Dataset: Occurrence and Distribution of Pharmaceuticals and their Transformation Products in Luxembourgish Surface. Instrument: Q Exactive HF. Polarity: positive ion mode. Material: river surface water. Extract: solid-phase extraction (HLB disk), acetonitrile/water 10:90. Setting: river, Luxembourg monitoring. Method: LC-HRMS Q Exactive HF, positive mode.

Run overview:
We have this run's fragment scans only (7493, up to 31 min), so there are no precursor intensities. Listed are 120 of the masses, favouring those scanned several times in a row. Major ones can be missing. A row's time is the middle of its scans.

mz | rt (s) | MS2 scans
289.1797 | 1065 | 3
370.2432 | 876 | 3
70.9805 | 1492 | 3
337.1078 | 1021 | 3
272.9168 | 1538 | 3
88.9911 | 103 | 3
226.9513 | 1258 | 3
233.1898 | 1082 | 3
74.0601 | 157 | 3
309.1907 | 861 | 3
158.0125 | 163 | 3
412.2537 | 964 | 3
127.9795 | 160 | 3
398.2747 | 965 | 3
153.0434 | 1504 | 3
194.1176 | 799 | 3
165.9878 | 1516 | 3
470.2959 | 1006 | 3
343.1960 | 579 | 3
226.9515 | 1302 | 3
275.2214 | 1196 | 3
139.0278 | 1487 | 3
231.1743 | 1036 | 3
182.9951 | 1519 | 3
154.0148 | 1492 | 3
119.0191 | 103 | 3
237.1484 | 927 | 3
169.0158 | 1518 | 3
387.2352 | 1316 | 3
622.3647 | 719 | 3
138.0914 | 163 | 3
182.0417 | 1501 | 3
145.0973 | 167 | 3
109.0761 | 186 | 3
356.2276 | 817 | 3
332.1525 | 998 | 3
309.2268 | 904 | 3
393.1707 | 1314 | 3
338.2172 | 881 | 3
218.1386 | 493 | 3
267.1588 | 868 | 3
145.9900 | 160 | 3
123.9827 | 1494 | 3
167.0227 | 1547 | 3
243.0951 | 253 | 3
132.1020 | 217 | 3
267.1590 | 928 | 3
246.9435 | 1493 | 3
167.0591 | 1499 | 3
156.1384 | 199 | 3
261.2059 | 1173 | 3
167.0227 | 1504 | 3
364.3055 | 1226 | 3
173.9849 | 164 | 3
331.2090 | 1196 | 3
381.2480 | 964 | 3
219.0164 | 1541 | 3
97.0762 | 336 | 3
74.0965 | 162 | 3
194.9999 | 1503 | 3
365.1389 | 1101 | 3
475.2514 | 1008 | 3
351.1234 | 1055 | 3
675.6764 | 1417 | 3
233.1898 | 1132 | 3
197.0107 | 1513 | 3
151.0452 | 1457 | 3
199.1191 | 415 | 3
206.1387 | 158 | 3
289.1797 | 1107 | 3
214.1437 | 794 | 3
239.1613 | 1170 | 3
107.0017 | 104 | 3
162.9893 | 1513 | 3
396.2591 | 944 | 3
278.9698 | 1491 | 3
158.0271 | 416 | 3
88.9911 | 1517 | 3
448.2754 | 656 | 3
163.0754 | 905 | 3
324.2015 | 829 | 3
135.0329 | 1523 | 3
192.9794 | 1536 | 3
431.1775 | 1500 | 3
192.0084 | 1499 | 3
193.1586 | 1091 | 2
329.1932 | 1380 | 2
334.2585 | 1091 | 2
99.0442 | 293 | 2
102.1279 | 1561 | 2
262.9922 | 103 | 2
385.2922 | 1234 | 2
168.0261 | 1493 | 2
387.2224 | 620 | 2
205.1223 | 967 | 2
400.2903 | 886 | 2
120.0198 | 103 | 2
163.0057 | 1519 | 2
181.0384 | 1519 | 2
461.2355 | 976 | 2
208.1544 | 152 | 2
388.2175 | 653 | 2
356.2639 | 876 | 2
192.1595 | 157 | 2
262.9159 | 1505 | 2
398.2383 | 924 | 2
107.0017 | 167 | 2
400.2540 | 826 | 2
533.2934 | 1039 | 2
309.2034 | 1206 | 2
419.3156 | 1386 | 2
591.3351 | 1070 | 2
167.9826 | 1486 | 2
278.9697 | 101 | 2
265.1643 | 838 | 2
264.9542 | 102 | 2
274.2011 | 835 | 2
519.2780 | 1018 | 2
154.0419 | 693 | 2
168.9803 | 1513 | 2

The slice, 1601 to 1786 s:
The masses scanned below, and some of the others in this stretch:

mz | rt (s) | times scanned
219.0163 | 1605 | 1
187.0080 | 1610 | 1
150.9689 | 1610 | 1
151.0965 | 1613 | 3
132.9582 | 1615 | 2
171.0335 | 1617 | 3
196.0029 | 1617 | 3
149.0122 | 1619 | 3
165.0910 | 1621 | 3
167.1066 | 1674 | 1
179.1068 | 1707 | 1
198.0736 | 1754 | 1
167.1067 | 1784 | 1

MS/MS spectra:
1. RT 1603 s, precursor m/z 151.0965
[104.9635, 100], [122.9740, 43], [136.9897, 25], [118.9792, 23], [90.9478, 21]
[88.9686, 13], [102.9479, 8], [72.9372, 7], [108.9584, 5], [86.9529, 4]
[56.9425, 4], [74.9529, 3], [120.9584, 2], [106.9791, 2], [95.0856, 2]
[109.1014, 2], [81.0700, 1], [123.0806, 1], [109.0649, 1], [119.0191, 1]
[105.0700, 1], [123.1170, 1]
C6H15O4+; most likely C6H14O4 as [M+H]+. No structure assigned. Some main peaks are unassigned, so the spectrum may be mixed.

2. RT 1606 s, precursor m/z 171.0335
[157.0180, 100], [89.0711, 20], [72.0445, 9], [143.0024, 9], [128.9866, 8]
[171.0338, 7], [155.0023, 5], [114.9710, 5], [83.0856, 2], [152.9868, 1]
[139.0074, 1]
Likely calcium adduct ion: CaC7H10NNa+.

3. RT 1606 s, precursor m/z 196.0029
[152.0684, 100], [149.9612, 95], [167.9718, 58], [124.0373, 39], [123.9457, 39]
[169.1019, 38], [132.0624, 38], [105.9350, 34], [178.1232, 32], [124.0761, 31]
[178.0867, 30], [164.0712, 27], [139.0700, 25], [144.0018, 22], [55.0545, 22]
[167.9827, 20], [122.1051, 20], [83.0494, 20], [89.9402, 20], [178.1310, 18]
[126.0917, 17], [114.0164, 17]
Likely iron adduct ion: FeC4H12O5+. A better scan would help confirm this.

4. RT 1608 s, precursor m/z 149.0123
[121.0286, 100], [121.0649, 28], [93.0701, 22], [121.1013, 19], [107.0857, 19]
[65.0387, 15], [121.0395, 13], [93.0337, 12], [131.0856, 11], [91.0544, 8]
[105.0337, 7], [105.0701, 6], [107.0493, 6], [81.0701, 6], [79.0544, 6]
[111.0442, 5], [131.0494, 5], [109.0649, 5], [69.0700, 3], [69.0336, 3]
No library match. Formula: undetermined.

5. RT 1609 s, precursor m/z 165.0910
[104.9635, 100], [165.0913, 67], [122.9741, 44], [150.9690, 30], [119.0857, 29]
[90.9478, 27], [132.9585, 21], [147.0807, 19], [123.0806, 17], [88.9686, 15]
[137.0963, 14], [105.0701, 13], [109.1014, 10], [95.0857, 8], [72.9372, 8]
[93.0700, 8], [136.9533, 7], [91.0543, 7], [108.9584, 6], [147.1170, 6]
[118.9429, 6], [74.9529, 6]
Fragments: 147.0807 C10H11O+, 137.0963 C9H13O+, 123.0806 C8H11O+, 119.0857 C9H11+, 109.1014 C8H13+, 105.0701 C8H9+. Ion formula probably C10H13O2+.

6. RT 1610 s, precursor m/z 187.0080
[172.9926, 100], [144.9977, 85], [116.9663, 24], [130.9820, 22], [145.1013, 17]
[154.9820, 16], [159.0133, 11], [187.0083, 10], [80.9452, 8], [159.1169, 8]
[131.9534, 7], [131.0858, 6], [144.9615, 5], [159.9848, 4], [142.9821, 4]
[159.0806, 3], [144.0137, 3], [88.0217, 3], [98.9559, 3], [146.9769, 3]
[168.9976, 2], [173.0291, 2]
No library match. Formula: undetermined. Precursor loses CO to 159.0133, CH4O to 154.9820, C2H2O to 144.9977.

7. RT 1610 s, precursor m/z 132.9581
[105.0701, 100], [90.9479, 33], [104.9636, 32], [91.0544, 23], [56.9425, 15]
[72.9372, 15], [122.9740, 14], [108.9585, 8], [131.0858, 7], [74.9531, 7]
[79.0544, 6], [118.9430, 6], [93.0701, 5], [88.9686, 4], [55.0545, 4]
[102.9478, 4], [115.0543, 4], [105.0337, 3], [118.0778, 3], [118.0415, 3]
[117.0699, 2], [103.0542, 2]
Likely inorganic or metal-containing ion.

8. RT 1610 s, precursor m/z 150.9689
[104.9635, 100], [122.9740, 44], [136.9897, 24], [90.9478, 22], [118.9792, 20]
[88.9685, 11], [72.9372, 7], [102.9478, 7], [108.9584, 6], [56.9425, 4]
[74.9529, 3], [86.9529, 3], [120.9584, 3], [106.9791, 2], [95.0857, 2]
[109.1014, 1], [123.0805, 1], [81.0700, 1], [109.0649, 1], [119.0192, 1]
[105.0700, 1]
Likely inorganic or metal-containing ion.

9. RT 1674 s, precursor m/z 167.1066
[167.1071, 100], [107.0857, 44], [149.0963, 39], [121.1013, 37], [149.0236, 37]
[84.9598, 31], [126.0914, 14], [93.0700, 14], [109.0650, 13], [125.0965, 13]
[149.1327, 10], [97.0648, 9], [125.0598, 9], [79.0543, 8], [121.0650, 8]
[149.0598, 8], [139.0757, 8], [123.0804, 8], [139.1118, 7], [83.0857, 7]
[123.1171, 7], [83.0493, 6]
Peaks explained: 149.0963 C10H13O+, 107.0857 C8H11+. C10H15O2+; most likely C10H14O2 as [M+H]+. No structure assigned.

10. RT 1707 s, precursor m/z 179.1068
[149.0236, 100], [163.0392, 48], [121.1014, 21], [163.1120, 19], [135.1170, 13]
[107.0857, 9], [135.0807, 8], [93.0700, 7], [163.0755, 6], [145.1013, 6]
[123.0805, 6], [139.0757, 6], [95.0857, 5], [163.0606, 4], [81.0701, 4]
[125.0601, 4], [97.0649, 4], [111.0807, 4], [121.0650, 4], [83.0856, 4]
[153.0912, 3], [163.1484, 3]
Fragment formulas: 135.1170 C10H15+, 121.1014 C9H13+. Ion formula probably C11H15O2+. Some main peaks are unassigned, so the spectrum may be mixed.

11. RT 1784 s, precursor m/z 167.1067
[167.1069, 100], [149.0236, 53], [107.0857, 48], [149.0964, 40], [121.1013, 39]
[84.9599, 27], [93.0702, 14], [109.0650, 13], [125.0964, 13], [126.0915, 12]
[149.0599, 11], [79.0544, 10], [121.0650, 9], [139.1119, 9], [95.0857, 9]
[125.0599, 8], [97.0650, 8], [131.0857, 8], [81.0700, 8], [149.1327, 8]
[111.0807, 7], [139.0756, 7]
Assigned product ions: 149.0964 C10H13O+, 121.1013 C9H13+, 107.0857 C8H11+. C10H15O2+; most likely C10H14O2 as [M+H]+. No structure assigned.

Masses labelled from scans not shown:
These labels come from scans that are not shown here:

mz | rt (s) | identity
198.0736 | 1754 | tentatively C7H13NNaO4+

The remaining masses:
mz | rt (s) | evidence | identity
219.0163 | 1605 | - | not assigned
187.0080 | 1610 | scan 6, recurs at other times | not assigned (perhaps background, or a peak's tail)
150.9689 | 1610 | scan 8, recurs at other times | probably an inorganic or metal-containing ion (perhaps background, or a peak's tail)
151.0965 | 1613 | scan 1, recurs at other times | probably C6H14O4 [M+H]+ (the spectrum may be mixed) (perhaps background, or a peak's tail)
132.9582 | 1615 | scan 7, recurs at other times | probably an inorganic or metal-containing ion (perhaps background, or a peak's tail)
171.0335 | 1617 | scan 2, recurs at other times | probably a calcium adduct ion (perhaps background, or a peak's tail)
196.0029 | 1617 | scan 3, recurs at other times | probably an iron adduct ion (perhaps background, or a peak's tail)
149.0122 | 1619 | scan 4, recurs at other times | not assigned (perhaps background, or a peak's tail)
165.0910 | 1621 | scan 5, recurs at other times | tentatively C10H13O2+ (perhaps background, or a peak's tail)
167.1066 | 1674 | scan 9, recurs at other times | probably C10H14O2 [M+H]+ (perhaps background, or a peak's tail)
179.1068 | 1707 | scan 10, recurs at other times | tentatively C11H15O2+ (the spectrum may be mixed) (perhaps background, or a peak's tail)
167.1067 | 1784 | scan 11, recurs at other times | probably C10H14O2 [M+H]+ (perhaps background, or a peak's tail)